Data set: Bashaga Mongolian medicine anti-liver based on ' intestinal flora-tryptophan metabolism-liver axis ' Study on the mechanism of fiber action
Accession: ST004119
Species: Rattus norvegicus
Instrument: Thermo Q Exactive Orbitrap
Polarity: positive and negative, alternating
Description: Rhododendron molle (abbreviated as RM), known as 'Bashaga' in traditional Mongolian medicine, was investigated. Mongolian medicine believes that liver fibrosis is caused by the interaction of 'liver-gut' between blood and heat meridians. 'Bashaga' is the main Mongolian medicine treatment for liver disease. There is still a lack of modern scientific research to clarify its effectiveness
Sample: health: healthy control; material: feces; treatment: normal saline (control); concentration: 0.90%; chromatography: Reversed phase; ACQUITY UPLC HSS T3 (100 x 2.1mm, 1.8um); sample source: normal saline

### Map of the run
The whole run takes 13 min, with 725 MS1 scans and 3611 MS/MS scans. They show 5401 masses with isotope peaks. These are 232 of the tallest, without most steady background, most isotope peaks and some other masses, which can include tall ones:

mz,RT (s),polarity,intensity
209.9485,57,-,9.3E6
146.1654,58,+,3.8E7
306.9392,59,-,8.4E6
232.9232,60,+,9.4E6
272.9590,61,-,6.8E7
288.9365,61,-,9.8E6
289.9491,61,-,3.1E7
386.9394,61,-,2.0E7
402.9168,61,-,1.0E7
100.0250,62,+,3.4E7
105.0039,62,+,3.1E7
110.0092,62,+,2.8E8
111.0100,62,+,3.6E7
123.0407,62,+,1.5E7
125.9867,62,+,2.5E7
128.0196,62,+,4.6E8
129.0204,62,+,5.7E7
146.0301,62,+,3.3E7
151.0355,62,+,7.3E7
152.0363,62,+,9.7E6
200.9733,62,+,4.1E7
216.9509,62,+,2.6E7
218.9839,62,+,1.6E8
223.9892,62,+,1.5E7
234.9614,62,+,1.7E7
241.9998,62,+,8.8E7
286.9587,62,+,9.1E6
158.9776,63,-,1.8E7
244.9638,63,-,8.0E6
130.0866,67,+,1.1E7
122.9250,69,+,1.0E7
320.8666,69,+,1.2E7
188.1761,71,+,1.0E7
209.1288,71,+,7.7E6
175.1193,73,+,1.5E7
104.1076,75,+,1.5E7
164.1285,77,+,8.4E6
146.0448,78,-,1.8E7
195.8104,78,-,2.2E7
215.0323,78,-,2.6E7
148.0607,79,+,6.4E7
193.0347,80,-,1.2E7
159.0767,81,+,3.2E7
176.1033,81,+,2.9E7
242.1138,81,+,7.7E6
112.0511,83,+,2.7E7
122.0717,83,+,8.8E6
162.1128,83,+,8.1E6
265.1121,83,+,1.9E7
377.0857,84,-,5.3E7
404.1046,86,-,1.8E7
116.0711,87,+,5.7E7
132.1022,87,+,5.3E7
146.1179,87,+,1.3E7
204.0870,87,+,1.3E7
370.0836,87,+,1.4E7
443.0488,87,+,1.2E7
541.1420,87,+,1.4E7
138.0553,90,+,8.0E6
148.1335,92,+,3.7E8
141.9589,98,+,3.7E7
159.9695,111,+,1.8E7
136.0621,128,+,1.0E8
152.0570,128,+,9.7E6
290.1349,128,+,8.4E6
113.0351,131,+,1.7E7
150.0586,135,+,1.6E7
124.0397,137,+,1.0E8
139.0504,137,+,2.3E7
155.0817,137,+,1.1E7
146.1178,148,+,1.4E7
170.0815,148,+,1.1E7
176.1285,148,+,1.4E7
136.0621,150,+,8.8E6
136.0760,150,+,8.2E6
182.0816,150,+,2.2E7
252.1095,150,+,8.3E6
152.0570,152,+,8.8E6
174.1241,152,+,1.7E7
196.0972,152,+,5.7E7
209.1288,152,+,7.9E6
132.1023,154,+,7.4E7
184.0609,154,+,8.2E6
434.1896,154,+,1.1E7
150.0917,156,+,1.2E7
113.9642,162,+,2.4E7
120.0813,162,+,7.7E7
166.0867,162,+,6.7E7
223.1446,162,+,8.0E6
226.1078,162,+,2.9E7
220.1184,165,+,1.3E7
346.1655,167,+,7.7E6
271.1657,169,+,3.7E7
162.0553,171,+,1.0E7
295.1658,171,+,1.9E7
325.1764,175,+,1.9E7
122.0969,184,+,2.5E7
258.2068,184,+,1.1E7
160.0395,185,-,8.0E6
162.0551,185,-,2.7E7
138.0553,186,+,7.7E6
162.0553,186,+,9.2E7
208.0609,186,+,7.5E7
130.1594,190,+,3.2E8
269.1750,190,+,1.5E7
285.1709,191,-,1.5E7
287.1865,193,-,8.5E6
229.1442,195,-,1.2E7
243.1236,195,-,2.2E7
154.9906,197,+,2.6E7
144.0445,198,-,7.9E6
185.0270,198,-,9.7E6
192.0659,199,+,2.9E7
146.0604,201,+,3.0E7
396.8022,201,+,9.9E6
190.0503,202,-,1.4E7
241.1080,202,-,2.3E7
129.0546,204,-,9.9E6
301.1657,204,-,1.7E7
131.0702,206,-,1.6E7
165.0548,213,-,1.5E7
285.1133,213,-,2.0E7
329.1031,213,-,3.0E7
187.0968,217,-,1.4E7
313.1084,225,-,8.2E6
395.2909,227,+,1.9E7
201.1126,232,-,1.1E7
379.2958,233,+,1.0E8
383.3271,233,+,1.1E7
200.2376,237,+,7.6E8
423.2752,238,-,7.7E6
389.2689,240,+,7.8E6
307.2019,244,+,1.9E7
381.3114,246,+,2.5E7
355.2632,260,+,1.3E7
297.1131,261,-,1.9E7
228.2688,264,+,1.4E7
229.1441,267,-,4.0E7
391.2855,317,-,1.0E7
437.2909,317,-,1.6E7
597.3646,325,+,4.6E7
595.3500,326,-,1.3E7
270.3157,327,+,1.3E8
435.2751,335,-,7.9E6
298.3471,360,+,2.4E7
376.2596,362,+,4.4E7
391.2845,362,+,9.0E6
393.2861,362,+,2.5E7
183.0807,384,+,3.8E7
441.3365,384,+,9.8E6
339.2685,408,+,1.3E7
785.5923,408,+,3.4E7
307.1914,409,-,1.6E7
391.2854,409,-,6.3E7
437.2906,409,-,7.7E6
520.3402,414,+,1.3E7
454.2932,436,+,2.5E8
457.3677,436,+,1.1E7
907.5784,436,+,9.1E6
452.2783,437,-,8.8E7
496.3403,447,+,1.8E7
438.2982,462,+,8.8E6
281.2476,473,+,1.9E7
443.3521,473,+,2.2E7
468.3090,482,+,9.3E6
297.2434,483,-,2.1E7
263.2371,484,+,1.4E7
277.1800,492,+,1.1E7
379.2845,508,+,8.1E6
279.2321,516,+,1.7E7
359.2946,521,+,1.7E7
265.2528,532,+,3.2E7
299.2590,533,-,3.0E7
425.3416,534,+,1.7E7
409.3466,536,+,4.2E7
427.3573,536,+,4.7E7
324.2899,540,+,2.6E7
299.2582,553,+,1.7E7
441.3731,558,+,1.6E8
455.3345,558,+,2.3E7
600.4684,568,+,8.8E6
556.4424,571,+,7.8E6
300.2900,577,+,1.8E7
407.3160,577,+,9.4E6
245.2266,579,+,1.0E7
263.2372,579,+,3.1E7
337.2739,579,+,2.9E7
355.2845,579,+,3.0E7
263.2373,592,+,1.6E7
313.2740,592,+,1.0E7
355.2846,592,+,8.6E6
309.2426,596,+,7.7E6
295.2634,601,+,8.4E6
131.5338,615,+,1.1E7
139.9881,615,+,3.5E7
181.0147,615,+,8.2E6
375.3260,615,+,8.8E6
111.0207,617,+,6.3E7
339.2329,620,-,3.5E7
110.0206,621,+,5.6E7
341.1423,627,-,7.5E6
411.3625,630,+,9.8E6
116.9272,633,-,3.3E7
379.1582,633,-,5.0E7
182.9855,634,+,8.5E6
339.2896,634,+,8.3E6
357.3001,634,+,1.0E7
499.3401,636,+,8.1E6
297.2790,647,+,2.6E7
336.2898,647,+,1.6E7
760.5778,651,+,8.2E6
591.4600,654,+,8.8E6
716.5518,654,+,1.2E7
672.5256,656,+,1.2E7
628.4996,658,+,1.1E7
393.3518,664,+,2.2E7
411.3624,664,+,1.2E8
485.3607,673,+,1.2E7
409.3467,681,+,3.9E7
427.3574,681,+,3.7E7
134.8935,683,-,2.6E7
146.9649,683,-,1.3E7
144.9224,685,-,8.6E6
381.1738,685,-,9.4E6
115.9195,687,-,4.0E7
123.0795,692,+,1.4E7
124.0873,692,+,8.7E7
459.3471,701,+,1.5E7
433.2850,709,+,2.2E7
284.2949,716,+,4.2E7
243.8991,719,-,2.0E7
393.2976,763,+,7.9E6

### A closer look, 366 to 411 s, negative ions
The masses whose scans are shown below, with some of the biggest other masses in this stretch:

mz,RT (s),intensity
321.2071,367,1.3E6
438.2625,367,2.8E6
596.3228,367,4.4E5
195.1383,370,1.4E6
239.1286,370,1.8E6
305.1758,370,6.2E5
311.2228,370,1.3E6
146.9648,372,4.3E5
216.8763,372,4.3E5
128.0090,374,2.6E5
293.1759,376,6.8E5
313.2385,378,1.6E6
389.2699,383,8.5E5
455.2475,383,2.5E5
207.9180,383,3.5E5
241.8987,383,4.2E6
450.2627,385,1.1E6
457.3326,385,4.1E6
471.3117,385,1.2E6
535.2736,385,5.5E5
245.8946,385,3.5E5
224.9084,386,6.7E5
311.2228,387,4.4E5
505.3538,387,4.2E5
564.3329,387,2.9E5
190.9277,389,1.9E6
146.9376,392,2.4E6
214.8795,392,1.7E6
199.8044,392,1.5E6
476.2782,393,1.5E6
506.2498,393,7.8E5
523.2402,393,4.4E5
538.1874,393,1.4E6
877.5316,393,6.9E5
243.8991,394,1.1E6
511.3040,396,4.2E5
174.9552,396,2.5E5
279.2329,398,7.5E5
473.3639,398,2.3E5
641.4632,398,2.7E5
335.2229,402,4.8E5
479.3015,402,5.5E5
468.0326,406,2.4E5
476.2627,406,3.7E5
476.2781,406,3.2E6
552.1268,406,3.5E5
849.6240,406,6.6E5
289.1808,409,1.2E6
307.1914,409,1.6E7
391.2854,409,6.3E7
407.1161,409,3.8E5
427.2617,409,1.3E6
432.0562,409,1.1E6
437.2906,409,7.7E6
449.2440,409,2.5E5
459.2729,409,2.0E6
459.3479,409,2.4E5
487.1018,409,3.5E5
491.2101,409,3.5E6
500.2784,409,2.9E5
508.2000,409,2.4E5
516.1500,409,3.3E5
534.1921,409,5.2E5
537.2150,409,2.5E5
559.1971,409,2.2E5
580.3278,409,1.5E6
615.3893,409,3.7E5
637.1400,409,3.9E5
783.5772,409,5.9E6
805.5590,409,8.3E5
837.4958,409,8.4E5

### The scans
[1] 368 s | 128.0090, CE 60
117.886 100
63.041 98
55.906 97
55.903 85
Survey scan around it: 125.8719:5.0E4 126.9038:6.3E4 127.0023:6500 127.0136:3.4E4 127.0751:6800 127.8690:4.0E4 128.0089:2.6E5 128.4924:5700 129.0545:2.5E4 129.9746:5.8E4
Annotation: Likely inorganic or metal-containing ion.

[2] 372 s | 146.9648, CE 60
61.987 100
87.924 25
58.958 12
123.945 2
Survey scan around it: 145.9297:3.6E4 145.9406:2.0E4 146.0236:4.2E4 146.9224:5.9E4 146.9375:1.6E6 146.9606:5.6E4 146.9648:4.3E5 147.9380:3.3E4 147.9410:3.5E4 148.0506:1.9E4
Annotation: Likely inorganic or metal-containing ion. The spectrum may be mixed.

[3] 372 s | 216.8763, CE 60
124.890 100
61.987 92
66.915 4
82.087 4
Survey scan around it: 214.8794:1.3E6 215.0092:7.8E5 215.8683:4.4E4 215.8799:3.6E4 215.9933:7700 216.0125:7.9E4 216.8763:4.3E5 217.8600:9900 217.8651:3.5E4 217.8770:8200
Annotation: Likely inorganic or metal-containing ion.

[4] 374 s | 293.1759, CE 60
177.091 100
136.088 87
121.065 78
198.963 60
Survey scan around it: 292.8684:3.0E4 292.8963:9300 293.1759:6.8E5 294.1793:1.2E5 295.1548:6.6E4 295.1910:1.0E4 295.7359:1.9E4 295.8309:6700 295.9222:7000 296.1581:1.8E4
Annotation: Tentative composition C17H25O4-.

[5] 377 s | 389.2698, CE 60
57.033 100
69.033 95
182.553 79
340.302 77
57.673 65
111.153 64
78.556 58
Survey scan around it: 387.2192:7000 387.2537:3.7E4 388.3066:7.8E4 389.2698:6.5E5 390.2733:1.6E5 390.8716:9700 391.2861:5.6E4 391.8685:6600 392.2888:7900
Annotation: Tentative composition C24H37O4-. Much of the strong signal is not assigned to this ion.

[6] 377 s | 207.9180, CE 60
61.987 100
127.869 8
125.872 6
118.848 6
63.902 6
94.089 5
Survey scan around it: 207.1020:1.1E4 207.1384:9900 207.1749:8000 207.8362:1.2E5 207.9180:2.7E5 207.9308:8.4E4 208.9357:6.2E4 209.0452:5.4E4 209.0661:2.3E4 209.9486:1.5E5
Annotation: Likely inorganic or metal-containing ion. This scan alone may not settle the call.

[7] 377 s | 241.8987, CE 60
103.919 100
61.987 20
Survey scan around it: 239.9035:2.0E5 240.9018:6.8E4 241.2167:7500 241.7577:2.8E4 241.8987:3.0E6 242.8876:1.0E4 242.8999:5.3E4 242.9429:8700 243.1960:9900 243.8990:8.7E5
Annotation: Likely inorganic or metal-containing ion. This scan alone may not settle the call.

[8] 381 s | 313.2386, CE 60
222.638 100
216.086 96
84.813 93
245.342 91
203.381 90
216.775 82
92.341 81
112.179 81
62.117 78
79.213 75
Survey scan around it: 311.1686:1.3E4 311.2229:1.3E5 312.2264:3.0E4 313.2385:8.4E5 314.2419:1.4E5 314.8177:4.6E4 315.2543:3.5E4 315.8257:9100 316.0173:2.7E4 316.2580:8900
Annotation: Tentative composition C18H33O4-. This scan alone may not settle the call. Much of the strong signal is not assigned to this ion.

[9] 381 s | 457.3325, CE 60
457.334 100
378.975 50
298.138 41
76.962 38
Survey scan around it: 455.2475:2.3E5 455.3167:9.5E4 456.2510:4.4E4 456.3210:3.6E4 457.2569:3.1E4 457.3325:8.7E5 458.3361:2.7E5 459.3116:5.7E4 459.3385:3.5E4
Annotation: Tentative composition C29H45O4-. Much of the strong signal is not assigned to this ion.

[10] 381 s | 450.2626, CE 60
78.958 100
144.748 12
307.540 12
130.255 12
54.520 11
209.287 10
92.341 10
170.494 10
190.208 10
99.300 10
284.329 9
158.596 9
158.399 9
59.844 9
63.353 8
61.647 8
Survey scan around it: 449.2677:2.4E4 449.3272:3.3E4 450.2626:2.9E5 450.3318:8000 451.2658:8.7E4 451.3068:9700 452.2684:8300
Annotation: Tentative composition C21H41NO7P-. This scan alone may not settle the call.

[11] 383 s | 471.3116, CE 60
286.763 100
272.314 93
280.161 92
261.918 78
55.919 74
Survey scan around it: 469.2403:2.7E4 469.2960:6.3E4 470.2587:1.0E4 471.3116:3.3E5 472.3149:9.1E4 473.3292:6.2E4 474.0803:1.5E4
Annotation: Tentative composition C29H43O5-. This scan alone may not settle the call. Much of the strong signal is not assigned to this ion.

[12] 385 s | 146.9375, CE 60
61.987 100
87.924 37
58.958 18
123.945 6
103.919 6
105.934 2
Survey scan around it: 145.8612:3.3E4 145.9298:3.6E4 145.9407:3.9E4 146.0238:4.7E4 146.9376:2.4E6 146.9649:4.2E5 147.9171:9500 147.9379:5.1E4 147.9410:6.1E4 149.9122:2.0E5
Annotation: Likely inorganic or metal-containing ion.

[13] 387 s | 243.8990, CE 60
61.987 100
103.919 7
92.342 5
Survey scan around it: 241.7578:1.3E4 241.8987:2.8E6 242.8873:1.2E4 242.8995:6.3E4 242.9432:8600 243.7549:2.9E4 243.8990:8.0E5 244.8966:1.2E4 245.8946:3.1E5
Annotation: Likely inorganic or metal-containing ion.

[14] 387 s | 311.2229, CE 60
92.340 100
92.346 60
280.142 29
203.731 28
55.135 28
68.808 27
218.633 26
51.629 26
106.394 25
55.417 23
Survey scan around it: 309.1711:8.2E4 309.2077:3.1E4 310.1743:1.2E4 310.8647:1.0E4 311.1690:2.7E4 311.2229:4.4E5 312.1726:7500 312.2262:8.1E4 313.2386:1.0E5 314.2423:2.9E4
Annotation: Tentative composition C18H31O4-. This scan alone may not settle the call. Much of the strong signal is not assigned to this ion.

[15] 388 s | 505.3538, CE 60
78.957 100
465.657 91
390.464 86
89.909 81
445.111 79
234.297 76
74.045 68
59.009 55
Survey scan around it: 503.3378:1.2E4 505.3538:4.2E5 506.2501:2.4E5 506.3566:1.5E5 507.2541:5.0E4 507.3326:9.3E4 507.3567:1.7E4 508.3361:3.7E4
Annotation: Tentative composition C30H49O6-. This scan alone may not settle the call. Much of the strong signal is not assigned to this ion.

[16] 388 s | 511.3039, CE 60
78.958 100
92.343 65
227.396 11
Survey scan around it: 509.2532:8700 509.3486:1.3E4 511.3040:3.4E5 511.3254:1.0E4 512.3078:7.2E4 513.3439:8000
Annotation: Tentative composition C24H48O9P-. This scan alone may not settle the call.

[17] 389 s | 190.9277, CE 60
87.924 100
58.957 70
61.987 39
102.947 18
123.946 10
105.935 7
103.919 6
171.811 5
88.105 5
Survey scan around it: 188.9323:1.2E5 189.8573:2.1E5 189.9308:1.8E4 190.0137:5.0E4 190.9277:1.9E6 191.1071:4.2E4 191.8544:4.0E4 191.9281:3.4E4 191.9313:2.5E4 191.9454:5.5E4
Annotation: Likely inorganic or metal-containing ion.

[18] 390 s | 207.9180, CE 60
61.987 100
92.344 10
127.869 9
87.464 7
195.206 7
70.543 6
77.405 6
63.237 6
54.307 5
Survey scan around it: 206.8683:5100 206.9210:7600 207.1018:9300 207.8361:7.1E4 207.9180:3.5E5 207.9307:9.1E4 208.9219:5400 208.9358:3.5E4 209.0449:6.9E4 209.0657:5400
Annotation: Likely inorganic or metal-containing ion. This scan alone may not settle the call.

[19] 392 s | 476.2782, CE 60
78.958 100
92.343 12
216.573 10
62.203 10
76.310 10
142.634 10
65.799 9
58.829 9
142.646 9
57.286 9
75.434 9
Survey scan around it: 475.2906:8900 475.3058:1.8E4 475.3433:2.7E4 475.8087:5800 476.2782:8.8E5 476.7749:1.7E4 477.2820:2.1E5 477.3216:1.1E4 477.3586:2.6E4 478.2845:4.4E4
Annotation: Tentative composition C23H43NO7P-. This scan alone may not settle the call.

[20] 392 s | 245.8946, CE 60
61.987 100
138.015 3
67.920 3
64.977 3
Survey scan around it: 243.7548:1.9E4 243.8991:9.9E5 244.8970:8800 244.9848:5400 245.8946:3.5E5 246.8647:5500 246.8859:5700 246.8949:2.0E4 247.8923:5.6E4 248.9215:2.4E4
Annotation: Likely inorganic or metal-containing ion.

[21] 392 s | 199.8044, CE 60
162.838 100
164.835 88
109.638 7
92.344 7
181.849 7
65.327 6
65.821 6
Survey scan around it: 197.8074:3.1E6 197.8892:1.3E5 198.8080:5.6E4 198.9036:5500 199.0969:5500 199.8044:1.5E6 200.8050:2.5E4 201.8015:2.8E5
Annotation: Likely inorganic or metal-containing ion. This scan alone may not settle the call.

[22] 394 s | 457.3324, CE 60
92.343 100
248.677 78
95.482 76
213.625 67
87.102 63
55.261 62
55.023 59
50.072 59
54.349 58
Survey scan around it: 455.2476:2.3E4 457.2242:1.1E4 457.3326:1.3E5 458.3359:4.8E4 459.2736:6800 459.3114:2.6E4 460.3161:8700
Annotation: Tentative composition C29H45O4-. This scan alone may not settle the call. Much of the strong signal is not assigned to this ion.

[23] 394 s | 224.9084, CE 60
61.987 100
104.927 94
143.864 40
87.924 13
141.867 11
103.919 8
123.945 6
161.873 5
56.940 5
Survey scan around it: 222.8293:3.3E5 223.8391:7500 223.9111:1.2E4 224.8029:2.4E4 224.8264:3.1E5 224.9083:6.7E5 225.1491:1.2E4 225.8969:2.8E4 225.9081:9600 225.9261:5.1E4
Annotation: Likely inorganic or metal-containing ion.

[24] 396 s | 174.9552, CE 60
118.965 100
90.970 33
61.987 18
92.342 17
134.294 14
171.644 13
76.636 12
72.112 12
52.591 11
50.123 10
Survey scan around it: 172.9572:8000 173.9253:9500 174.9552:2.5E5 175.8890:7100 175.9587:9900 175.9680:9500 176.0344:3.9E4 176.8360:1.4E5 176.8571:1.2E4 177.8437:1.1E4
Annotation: Likely inorganic or metal-containing ion.

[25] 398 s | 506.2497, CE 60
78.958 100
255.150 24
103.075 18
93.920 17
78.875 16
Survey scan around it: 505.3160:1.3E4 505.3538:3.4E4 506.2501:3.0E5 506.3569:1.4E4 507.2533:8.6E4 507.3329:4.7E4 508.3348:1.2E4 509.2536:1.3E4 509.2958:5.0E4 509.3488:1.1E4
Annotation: Tentative composition C21H42NNaO9P-. Another ion of the same compound would help confirm this.

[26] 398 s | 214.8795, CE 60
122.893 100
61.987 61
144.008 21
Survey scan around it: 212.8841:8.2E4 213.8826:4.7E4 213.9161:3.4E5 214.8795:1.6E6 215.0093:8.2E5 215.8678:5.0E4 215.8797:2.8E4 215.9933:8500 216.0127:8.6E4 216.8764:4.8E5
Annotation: Likely inorganic or metal-containing ion. This scan alone may not settle the call.

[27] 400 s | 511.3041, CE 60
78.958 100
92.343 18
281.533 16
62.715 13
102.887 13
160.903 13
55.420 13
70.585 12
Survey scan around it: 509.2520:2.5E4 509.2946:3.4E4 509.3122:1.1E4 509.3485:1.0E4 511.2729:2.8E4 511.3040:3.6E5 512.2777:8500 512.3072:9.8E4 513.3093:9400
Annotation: Tentative composition C24H48O9P-. Much of the strong signal is not assigned to this ion.

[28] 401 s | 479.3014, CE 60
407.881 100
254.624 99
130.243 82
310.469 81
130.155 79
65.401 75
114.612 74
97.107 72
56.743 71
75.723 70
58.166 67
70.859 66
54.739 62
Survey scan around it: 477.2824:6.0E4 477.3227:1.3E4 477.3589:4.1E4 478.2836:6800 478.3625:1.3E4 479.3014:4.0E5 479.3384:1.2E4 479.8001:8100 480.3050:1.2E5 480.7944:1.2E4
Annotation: Tentative composition C27H43O7-. Much of the strong signal is not assigned to this ion.

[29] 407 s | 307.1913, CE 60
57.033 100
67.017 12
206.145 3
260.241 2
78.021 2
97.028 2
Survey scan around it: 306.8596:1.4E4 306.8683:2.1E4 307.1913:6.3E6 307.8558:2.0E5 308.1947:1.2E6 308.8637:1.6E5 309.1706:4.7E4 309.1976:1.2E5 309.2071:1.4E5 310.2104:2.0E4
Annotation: Tentative composition C18H27O4-. Another ion of the same compound would help confirm this.

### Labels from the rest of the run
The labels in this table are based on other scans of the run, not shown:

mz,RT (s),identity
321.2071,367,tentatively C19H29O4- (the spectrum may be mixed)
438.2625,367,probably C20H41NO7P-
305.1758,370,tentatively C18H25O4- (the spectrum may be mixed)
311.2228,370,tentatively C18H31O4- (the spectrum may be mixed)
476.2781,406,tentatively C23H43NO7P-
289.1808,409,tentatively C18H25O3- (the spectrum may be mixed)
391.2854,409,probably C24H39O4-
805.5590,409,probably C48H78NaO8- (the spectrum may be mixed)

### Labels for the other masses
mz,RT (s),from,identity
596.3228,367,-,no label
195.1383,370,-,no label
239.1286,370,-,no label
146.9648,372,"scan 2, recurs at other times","probably an inorganic or metal-containing ion (perhaps background, or a peak's tail)"
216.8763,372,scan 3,probably an inorganic or metal-containing ion
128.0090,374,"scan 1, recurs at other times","probably an inorganic or metal-containing ion (perhaps background, or a peak's tail)"
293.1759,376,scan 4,tentatively C17H25O4-
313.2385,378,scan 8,tentatively C18H33O4- (the spectrum may be mixed)
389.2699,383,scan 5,tentatively C24H37O4- (the spectrum may be mixed)
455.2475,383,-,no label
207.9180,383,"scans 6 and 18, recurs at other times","probably an inorganic or metal-containing ion (perhaps background, or a peak's tail)"
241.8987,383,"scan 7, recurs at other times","probably an inorganic or metal-containing ion (perhaps background, or a peak's tail)"
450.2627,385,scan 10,tentatively C21H41NO7P-
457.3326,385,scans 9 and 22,tentatively C29H45O4- (the spectrum may be mixed)
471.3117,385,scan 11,tentatively C29H43O5- (the spectrum may be mixed)
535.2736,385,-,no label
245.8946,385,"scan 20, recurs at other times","probably an inorganic or metal-containing ion (perhaps background, or a peak's tail)"
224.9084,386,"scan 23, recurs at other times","probably an inorganic or metal-containing ion (perhaps background, or a peak's tail)"
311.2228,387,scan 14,tentatively C18H31O4- (the spectrum may be mixed)
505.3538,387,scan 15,tentatively C30H49O6- (the spectrum may be mixed)
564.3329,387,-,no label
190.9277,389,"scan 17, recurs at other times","probably an inorganic or metal-containing ion (perhaps background, or a peak's tail)"
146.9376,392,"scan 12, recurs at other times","probably an inorganic or metal-containing ion (perhaps background, or a peak's tail)"
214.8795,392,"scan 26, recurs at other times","probably an inorganic or metal-containing ion (perhaps background, or a peak's tail)"
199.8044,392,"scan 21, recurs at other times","probably an inorganic or metal-containing ion (perhaps background, or a peak's tail)"
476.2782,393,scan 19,tentatively C23H43NO7P-
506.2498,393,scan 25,tentatively C21H42NNaO9P-
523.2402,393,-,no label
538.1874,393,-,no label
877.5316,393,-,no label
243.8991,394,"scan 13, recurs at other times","probably an inorganic or metal-containing ion (perhaps background, or a peak's tail)"
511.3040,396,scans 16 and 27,tentatively C24H48O9P-
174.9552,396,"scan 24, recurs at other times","probably an inorganic or metal-containing ion (perhaps background, or a peak's tail)"
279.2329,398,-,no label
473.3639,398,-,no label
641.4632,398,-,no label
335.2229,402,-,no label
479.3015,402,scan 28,tentatively C27H43O7- (the spectrum may be mixed)
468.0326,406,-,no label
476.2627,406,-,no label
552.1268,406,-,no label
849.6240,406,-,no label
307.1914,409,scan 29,tentatively C18H27O4-
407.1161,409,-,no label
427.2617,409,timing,probably [M+Cl]- of the molecule that gives 391.2854 (C24H40O4)
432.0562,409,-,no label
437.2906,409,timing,probably [M+HCOO]- of the molecule that gives 391.2854 (C24H40O4)
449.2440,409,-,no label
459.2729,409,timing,probably [M-H+HCOONa]- of the molecule that gives 391.2854 (C24H40O4)
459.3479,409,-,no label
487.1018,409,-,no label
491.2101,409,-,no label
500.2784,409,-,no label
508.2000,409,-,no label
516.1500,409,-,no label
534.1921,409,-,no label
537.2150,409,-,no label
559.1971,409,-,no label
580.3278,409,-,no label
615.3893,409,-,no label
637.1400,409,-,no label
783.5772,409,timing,probably [2M-H]- of the molecule that gives 391.2854 (C24H40O4)
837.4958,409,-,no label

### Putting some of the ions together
- At 409 s, 5 masses probably come from one molecule, C24H40O4: 391.2854 [M-H]-, 437.2906 [M+HCOO]-, 427.2617 [M+Cl]-, 459.2729 [M-H+HCOONa]- and 783.5772 [2M-H]-.